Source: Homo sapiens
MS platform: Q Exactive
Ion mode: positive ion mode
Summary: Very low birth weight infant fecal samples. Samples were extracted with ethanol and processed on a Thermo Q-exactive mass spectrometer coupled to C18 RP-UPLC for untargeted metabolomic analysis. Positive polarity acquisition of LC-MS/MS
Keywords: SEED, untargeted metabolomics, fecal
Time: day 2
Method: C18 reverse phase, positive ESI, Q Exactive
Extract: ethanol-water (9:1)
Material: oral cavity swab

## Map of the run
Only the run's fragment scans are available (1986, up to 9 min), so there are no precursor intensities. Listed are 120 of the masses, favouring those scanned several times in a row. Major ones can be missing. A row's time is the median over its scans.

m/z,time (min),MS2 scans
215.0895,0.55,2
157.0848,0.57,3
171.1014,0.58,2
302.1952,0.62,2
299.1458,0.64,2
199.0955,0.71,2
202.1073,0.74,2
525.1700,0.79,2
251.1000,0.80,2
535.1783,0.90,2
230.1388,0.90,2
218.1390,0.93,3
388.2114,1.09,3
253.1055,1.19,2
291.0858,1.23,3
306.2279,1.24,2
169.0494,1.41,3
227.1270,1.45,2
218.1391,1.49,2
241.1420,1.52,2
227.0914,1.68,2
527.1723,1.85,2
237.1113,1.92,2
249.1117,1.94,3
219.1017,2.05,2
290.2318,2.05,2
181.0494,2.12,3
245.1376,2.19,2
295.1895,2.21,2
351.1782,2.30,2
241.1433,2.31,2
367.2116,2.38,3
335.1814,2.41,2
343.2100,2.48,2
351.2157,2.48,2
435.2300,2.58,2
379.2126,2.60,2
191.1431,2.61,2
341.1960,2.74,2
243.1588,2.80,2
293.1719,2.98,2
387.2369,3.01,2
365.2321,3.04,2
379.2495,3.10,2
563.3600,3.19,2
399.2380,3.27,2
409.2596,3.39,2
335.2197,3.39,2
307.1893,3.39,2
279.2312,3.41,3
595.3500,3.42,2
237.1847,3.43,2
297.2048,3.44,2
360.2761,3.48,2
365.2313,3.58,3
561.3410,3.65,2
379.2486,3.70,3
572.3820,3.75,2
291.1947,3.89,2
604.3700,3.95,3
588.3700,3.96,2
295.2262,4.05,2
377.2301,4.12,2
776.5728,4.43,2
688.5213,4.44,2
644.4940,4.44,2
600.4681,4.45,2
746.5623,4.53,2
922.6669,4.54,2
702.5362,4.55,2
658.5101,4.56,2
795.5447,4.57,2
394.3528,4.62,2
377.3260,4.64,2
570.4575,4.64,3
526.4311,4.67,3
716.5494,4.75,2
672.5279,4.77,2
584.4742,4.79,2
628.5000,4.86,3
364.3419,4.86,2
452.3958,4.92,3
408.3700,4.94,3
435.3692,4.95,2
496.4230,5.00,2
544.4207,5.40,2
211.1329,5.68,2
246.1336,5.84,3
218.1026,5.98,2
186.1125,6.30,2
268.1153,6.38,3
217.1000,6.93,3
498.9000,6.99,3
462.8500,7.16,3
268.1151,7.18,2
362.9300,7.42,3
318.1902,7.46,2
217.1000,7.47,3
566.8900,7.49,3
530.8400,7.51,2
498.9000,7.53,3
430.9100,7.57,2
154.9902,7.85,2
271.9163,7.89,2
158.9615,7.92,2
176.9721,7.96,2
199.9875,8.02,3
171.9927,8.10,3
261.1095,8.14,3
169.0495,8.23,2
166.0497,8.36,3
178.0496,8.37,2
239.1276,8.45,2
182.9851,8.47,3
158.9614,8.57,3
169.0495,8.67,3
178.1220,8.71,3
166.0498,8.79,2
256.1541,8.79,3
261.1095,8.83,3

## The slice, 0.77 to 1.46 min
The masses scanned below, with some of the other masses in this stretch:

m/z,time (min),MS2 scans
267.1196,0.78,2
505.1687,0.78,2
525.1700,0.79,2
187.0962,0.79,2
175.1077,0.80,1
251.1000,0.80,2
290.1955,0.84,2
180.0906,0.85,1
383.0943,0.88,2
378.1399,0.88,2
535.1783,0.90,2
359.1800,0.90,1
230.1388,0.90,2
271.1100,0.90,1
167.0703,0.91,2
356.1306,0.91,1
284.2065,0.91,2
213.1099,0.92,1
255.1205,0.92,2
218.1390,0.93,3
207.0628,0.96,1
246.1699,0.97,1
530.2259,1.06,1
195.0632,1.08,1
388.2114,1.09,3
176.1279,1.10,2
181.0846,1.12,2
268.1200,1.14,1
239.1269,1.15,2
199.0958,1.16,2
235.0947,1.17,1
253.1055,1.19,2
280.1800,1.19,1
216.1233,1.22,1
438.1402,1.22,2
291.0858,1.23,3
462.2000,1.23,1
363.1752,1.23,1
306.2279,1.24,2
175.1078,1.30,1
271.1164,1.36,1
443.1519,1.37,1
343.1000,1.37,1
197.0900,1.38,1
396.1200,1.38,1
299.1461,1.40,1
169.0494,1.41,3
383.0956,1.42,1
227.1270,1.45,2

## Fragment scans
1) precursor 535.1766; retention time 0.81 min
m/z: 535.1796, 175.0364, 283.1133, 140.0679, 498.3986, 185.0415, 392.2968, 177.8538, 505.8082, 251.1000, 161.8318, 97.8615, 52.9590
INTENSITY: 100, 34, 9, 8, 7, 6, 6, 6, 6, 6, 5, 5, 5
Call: Likely formula C25H25F3N4O6 ([M+H]+, ion C25H26F3N4O6+). This scan alone may not settle the call. Estimated probability 0.77.
Ranked candidates for C25H25F3N4O6 [M+H]+: O=[N+]([O-])c1cn2c(n1)OC(COc1ccc(N3CCC(OCc4ccc(OC(F)(F)F)cc4)CC3)cc1)C2 (45%) | not listed (55%)
Fragment ions: 140.0679 = C5H9F3N+ | 535.1796 = precursor

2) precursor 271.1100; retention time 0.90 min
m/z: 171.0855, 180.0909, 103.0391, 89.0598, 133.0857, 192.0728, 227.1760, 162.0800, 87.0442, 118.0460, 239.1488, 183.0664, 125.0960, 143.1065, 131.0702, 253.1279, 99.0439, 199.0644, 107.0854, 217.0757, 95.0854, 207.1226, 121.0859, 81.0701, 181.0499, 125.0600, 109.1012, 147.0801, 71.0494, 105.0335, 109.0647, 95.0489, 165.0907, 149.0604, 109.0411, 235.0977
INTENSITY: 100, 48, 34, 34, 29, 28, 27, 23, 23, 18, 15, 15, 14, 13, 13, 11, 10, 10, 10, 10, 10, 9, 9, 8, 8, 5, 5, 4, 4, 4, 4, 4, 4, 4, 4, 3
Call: Low-mass fragments fit 107.0854 C8H11+, 103.0391 C4H7O3+, 95.0854 C7H11+, 89.0598 C4H9O2+, 87.0442 C4H7O2+, 81.0701 C6H9+. No confident formula. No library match.

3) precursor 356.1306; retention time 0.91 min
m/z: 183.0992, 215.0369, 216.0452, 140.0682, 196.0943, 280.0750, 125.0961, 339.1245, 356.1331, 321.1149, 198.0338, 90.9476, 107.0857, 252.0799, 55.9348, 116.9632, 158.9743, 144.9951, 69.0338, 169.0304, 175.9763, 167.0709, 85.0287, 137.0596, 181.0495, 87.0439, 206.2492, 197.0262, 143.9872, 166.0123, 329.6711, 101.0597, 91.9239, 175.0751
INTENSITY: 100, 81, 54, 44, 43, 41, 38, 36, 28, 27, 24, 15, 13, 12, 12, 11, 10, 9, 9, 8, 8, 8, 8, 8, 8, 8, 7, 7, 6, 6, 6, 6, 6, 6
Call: Likely iron adduct ion: FeC16H28O5+. This scan alone may not settle the call. Estimated probability 0.73.

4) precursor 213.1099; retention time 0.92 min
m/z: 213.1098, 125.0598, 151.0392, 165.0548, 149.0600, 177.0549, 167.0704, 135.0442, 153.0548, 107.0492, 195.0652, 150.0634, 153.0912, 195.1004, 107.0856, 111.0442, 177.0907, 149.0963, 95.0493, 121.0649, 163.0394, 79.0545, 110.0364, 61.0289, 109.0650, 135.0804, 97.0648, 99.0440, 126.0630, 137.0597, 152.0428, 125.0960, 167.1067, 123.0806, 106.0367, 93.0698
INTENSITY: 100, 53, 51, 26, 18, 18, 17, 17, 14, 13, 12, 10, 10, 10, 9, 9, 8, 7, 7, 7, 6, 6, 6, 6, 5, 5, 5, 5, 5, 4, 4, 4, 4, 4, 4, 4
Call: Ion formula probably C9H18NaO4+. This spectrum alone may not be enough to confirm it.

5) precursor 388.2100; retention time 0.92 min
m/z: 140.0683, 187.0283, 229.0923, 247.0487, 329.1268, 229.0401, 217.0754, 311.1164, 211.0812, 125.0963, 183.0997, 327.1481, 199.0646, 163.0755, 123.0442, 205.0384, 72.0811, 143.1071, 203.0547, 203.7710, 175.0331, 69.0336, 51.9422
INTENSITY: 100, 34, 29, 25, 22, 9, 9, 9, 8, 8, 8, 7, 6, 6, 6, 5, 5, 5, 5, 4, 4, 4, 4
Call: Ion formula probably C22H30NO5+. This scan alone may not settle the call.

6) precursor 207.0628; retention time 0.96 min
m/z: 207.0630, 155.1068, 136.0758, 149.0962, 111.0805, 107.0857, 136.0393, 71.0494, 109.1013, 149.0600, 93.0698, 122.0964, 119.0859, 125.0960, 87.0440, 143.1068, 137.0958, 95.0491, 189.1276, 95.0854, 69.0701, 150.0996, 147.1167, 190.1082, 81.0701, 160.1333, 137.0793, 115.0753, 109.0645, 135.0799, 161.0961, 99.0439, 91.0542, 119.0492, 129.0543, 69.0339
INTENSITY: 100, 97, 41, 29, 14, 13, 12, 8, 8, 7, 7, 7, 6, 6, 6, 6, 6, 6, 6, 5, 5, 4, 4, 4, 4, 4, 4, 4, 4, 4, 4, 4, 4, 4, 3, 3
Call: Ion formula probably C9H12NaO4+. Some main peaks are unassigned, so the spectrum may be mixed.

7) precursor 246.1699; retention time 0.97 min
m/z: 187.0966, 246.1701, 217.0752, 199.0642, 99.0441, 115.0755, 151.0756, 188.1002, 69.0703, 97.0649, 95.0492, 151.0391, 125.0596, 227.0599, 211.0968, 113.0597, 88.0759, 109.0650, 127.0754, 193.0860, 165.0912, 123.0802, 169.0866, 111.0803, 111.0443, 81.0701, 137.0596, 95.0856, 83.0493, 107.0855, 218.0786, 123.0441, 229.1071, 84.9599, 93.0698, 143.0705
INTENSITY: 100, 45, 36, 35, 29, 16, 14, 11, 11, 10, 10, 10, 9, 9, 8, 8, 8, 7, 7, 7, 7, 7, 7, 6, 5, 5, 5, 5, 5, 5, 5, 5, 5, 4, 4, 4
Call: Likely formula C12H24NO4 ([M]+, ion C12H24NO4+). Estimated probability 0.77.
Ranked candidates for C12H24NO4 [M]+: 2-(6-carboxyhexanoyloxy)ethyl-trimethylazanium, C[N+](C)(C)CCOC(=O)CCCCCC(=O)O (in silico) (12%) | not listed (88%)
Fragment ions: 69.0703 = C5H9+ loss of C7H15NO4 | 81.0701 = C6H9+ loss of C6H15NO4 | 83.0493 = C5H7O+ loss of C7H17NO3 | 88.0759 = C4H10NO+ loss of C8H14O3 | 93.0698 = C7H9+ | 95.0492 = C6H7O+ | 95.0856 = C7H11+ loss of C5H13NO4 | 97.0649 = C6H9O+ loss of C6H15NO3 | 99.0441 = C5H7O2+ loss of C7H17NO2 | 107.0855 = C8H11+ | 109.0650 = C7H9O+ | 111.0443 = C6H7O2+ | 111.0803 = C7H11O+ loss of C5H13NO3 | 113.0597 = C6H9O2+ loss of C6H15NO2 | 115.0755 = C6H11O2+ loss of C6H13NO2 | 123.0441 = C7H7O2+ | 125.0596 = C7H9O2+ | 127.0754 = C7H11O2+ loss of C5H13NO2 | 143.0705 = C7H11O3+ loss of C5H13NO | 151.0756 = C9H11O2+ | 165.0912 = C10H13O2+ | 169.0866 = C9H13O3+ | 187.0966 = C9H15O4+ loss of C3H9N | 246.1701 = precursor

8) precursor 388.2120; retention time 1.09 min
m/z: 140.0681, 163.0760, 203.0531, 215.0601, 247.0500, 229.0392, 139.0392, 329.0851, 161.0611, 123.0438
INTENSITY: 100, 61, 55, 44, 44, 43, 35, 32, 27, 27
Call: Ion formula probably C22H30NO5+. This scan alone may not settle the call.

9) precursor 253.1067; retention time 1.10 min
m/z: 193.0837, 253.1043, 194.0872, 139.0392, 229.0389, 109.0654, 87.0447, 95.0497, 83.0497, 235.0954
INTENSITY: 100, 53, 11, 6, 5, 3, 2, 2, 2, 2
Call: Ion formula probably C11H18NaO5+. Estimated probability 0.68.
Fragment ions: 139.0392 = C7H7O3+ | 193.0837 = C9H14NaO3+ loss of C2H4O2 | 253.1043 = precursor

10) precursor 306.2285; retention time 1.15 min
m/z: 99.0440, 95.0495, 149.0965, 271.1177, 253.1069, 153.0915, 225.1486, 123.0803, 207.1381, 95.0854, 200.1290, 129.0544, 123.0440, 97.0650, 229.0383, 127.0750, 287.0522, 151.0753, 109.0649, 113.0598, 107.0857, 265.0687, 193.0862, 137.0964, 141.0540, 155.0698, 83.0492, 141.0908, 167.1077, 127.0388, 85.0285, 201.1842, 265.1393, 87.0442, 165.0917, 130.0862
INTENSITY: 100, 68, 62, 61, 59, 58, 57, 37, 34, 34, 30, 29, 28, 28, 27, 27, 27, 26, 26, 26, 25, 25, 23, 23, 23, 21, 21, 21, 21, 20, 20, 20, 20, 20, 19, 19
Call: Ion formula probably C15H32NO5+. Another ion of the same compound would help confirm this. Estimated probability 0.62.
Fragment ions: 83.0492 = C5H7O+ | 85.0285 = C4H5O2+ | 87.0442 = C4H7O2+ | 95.0495 = C6H7O+ | 95.0854 = C7H11+ | 97.0650 = C6H9O+ | 99.0440 = C5H7O2+ | 107.0857 = C8H11+ | 109.0649 = C7H9O+ | 113.0598 = C6H9O2+ | 123.0440 = C7H7O2+ | 127.0388 = C6H7O3+ | 127.0750 = C7H11O2+ | 129.0544 = C6H9O3+ | 130.0862 = C6H12NO2+ loss of C9H20O3 | 137.0964 = C9H13O+ | 141.0540 = C7H9O3+ | 141.0908 = C8H13O2+ | 149.0965 = C10H13O+ | 151.0753 = C9H11O2+ | 153.0915 = C9H13O2+ | 155.0698 = C8H11O3+ | 165.0917 = C10H13O2+ | 167.1077 = C10H15O2+ | 201.1842 = C12H25O2+ loss of C3H7NO3 | 207.1381 = C13H19O2+ | 225.1486 = C13H21O3+

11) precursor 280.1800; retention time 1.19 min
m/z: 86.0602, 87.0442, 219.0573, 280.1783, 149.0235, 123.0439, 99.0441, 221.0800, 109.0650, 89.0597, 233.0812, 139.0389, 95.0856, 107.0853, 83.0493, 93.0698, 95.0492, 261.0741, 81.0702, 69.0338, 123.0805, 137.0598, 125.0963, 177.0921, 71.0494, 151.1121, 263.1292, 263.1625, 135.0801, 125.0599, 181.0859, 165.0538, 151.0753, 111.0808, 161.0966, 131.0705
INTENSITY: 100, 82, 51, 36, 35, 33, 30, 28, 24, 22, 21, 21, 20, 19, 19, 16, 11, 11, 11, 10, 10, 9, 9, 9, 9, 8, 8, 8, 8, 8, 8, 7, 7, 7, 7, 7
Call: Low-mass fragments fit 107.0853 C8H11+, 95.0856 C7H11+, 93.0698 C7H9+, 89.0597 C4H9O2+, 87.0442 C4H7O2+, 86.0602 C4H8NO+, 81.0702 C6H9+. No confident formula. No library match.

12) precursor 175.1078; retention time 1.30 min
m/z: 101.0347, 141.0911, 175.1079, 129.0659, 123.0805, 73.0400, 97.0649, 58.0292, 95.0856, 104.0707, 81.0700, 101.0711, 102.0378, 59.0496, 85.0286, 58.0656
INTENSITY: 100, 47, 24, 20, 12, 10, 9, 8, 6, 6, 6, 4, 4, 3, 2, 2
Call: Likely formula C7H14N2O3 ([M+H]+, ion C7H15N2O3+). Estimated probability 0.84.
Ranked candidates for C7H14N2O3 [M+H]+: 4,5-diethoxyimidazolidin-2-one, CCOC1NC(=O)NC1OCC (34%) | not listed (66%)
Fragment ions: 58.0292 = C2H4NO+ loss of C5H11NO2 | 73.0400 = C2H5N2O+ loss of C5H10O2 | 81.0700 = C6H9+ loss of CH6N2O3 | 97.0649 = C6H9O+ loss of CH6N2O2 | 101.0347 = C3H5N2O2+ loss of C4H10O | 101.0711 = C4H9N2O+ loss of C3H6O2 | 104.0707 = C4H10NO2+ loss of C3H5NO | 129.0659 = C5H9N2O2+ loss of C2H6O | 175.1079 = precursor

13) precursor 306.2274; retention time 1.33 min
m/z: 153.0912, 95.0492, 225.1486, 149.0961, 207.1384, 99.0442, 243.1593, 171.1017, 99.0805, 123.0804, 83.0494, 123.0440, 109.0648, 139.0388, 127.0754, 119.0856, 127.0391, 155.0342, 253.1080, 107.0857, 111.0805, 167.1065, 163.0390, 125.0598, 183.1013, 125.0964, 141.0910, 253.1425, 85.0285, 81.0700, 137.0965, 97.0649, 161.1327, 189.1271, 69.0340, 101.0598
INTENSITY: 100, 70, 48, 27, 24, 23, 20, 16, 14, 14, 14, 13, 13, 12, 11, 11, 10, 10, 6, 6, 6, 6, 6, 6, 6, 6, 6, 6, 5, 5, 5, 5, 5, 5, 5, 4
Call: Ion formula probably C15H32NO5+. Another ion of the same compound would help confirm this. Estimated probability 0.79.
Fragment ions: 69.0340 = C4H5O+ | 81.0700 = C6H9+ | 83.0494 = C5H7O+ | 85.0285 = C4H5O2+ | 95.0492 = C6H7O+ | 97.0649 = C6H9O+ | 99.0442 = C5H7O2+ | 99.0805 = C6H11O+ | 101.0598 = C5H9O2+ | 107.0857 = C8H11+ | 109.0648 = C7H9O+ | 111.0805 = C7H11O+ | 119.0856 = C9H11+ | 123.0440 = C7H7O2+ | 125.0598 = C7H9O2+ | 127.0391 = C6H7O3+ | 127.0754 = C7H11O2+ | 137.0965 = C9H13O+ | 139.0388 = C7H7O3+ | 141.0910 = C8H13O2+ | 149.0961 = C10H13O+ | 153.0912 = C9H13O2+ | 161.1327 = C12H17+ | 167.1065 = C10H15O2+ | 189.1271 = C13H17O+ | 207.1384 = C13H19O2+ | 225.1486 = C13H21O3+ | 243.1593 = C13H23O4+

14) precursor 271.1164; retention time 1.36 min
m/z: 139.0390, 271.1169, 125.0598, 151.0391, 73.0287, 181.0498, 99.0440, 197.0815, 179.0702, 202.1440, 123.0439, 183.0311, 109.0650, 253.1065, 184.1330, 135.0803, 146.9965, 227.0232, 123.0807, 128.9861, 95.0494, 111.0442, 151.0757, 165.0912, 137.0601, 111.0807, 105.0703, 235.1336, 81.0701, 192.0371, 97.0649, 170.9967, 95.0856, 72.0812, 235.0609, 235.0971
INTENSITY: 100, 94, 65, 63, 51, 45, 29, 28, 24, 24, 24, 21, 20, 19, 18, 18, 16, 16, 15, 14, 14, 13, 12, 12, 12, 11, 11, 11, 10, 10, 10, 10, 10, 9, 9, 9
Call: Ion formula probably C11H20NaO6+. Another ion of the same compound would help confirm this. Estimated probability 0.63.
Fragment ions: 73.0287 = C3H5O2+ loss of C8H15NaO4 | 81.0701 = C6H9+ loss of C5H11NaO6 | 95.0494 = C6H7O+ | 95.0856 = C7H11+ loss of C4H9NaO6 | 97.0649 = C6H9O+ loss of C5H11NaO5 | 99.0440 = C5H7O2+ loss of C6H13NaO4 | 105.0703 = C8H9+ | 109.0650 = C7H9O+ | 111.0442 = C6H7O2+ | 111.0807 = C7H11O+ loss of C4H9NaO5 | 123.0439 = C7H7O2+ | 125.0598 = C7H9O2+ | 137.0601 = C8H9O2+ | 139.0390 = C7H7O3+ | 151.0391 = C8H7O3+ | 151.0757 = C9H11O2+ | 165.0912 = C10H13O2+ | 179.0702 = C10H11O3+ | 197.0815 = C10H13O4+ | 271.1169 = precursor

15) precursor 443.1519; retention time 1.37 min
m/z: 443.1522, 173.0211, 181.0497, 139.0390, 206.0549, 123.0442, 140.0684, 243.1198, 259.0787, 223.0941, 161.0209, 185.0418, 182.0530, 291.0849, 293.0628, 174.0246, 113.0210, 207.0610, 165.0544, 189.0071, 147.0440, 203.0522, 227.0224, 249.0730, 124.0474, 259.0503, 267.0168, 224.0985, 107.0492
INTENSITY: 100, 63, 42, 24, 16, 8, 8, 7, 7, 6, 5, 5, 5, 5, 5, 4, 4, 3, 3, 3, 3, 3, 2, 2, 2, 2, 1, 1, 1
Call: Likely formula C18H28O11 ([M+Na]+, ion C18H28NaO11+). Estimated probability 0.90.
Fragment ions: 113.0210 = C3H6NaO3+ | 123.0442 = C7H7O2+ | 139.0390 = C7H7O3+ | 147.0440 = C9H7O2+ | 161.0209 = C7H6NaO3+ | 165.0544 = C9H9O3+ | 173.0211 = C8H6NaO3+ | 181.0497 = C9H9O4+ | 185.0418 = C6H10NaO5+ | 203.0522 = C6H12NaO6+ | 206.0549 = C9H11NaO4+• | 223.0941 = C10H16NaO4+ | 243.1198 = C10H20NaO5+ | 259.0787 = C9H16NaO7+ loss of C9H12O4 | 293.0628 = C12H14NaO7+ loss of C6H14O4 | 443.1522 = precursor

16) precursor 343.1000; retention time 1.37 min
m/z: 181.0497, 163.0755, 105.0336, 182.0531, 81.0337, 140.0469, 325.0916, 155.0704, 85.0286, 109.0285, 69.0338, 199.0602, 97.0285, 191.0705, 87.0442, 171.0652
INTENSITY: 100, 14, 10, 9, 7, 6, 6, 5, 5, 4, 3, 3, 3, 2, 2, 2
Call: [M+H-H2O]+ of C15H20O10; a weak lead is COc1cc(C(=O)OCC2OC(O)C(O)C(O)C2O)cc(OC)c1O or something close to it. Estimated probability 0.55.
Fragment ions: 81.0337 = C5H5O+ | 85.0286 = C4H5O2+ | 105.0336 = C7H5O+ | 109.0285 = C6H5O2+ | 155.0704 = C8H11O3+ loss of C7H8O6 | 163.0755 = C10H11O2+ loss of C5H8O7 | 181.0497 = C9H9O4+ loss of C6H10O5 | 325.0916 = C15H17O8+ loss of H2O

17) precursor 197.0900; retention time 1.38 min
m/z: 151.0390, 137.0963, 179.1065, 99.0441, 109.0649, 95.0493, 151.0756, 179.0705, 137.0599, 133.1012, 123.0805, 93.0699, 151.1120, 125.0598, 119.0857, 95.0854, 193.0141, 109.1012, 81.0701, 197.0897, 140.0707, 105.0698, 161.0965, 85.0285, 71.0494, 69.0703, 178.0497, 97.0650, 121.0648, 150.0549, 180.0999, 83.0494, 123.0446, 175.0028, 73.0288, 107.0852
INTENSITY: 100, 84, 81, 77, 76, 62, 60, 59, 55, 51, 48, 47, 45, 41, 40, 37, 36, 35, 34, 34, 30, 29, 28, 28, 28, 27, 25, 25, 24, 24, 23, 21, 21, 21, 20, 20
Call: Comes out with scan 12, and the two masses fit one molecule, C7H14N2O3, as [M+H]+ there and [M+Na]+ here. That would make the ion C7H14N2NaO3+.

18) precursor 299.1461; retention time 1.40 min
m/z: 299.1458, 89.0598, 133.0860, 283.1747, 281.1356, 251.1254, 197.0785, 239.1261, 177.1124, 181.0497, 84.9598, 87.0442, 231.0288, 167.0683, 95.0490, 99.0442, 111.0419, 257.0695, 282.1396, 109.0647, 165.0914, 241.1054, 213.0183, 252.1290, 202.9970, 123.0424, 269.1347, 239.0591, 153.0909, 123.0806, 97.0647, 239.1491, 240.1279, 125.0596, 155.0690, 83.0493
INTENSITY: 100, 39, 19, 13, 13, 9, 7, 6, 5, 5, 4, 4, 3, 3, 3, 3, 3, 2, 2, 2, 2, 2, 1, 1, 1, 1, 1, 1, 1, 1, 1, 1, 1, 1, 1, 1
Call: Likely formula C13H24O6 ([M+Na]+, ion C13H24NaO6+). This scan alone may not settle the call. Estimated probability 0.83.
Fragment ions: 87.0442 = C4H7O2+ | 89.0598 = C4H9O2+ | 95.0490 = C6H7O+ | 99.0442 = C5H7O2+ | 109.0647 = C7H9O+ | 111.0419 = C4H8NaO2+ loss of C9H16O4 | 133.0860 = C6H13O3+ loss of C7H11NaO3 | 165.0914 = C10H13O2+ | 167.0683 = C7H12NaO3+ loss of C6H12O3 | 177.1124 = C8H17O4+ loss of C5H7NaO2 | 197.0785 = C8H14NaO4+ loss of C5H10O2 | 239.1261 = C11H20NaO4+ loss of C2H4O2 | 241.1054 = C10H18NaO5+ loss of C3H6O | 251.1254 = C12H20NaO4+ loss of CH4O2 | 281.1356 = C13H22NaO5+ loss of H2O | 299.1458 = precursor

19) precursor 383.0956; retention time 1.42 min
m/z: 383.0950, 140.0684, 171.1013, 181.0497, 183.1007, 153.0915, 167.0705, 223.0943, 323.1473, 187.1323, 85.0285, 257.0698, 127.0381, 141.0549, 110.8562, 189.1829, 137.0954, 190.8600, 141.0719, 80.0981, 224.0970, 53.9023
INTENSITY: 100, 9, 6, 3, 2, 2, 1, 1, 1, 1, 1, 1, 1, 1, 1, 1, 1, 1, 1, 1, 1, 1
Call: Likely formula C15H20O10 ([M+Na]+, ion C15H20NaO10+). This scan alone may not settle the call. Estimated probability 0.91.
Ranked candidates for C15H20O10 [M+Na]+: Benzoic acid + 1O, 2MeO, O-Hex, COc1cc(C(=O)OC2OC(CO)C(O)C(O)C2O)cc(OC)c1O (9%) | Glucosyringic acid, COc1cc(C(=O)O)cc(OC)c1OC1OC(CO)C(O)C(O)C1O (7%) | not listed (84%)
Fragment ions: 85.0285 = C4H5O2+ | 127.0381 = C6H7O3+ | 137.0954 = C9H13O+ | 141.0549 = C7H9O3+ | 153.0915 = C9H13O2+ | 167.0705 = C9H11O3+ | 171.1013 = C9H15O3+ | 181.0497 = C9H9O4+ | 183.1007 = C10H15O3+ loss of C5H5NaO7 | 223.0943 = C10H16NaO4+ loss of C5H4O6 | 383.0950 = precursor

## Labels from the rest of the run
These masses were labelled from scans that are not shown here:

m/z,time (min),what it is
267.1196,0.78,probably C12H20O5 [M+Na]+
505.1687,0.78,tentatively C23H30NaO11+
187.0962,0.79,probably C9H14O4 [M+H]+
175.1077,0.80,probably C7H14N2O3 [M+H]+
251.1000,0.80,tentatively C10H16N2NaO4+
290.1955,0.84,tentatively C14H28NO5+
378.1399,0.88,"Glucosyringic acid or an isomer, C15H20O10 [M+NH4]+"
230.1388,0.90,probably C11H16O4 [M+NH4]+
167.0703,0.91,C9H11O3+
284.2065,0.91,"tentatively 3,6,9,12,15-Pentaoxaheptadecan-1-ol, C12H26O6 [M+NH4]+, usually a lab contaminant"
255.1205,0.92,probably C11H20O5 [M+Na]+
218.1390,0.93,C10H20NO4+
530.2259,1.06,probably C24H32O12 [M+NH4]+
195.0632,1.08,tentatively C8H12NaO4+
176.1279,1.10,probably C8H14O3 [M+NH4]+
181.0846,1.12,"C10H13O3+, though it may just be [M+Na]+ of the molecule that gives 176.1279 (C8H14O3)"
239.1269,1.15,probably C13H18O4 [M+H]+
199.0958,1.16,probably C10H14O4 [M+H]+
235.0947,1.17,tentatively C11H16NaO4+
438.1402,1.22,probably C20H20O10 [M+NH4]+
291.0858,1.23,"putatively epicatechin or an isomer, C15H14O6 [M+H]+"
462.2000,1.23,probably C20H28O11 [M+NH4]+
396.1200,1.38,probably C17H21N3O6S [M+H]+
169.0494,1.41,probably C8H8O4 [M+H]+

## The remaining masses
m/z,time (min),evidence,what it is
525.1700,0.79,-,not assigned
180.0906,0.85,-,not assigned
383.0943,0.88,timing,probably [M+Na]+ of the molecule that gives 378.1399 (Glucosyringic acid or an isomer)
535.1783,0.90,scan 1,probably C25H25F3N4O6 [M+H]+
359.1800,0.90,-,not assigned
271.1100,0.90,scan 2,not assigned
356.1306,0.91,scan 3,probably an iron adduct ion
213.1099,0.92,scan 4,tentatively C9H18NaO4+
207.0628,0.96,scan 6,tentatively C9H12NaO4+ (the spectrum may be mixed)
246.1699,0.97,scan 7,probably C12H24NO4 [M]+
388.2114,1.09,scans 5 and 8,tentatively C22H30NO5+
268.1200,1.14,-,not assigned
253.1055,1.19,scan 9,tentatively C11H18NaO5+
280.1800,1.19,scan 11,not assigned
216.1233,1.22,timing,probably [M+NH4]+ of the molecule that gives 199.0958 (C10H14O4)
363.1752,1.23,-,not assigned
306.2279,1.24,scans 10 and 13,tentatively C15H32NO5+
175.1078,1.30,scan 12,probably C7H14N2O3 [M+H]+
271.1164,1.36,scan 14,tentatively C11H20NaO6+
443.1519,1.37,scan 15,probably C18H28O11 [M+Na]+
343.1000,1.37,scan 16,"tentatively COc1cc(C(=O)OCC2OC(O)C(O)C(O)C2O)cc(OC)c1O or an isomer, C15H20O10 [M+H-H2O]+"
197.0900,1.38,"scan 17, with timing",probably [M+Na]+ of the molecule that gives 175.1078 (C7H14N2O3)
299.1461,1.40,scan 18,probably C13H24O6 [M+Na]+
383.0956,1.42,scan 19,probably C15H20O10 [M+Na]+
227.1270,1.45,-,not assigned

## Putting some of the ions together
- At 0.88 min, 2 masses probably come from one molecule, Glucosyringic acid or an isomer (C15H20O10): 378.1399 [M+NH4]+ and 383.0943 [M+Na]+.
- At 1.16 min, 2 masses probably come from one molecule, C10H14O4: 199.0958 [M+H]+ and 216.1233 [M+NH4]+.
- At 1.30 min, 2 masses probably come from one molecule, C7H14N2O3: 175.1078 [M+H]+ and 197.0900 [M+Na]+.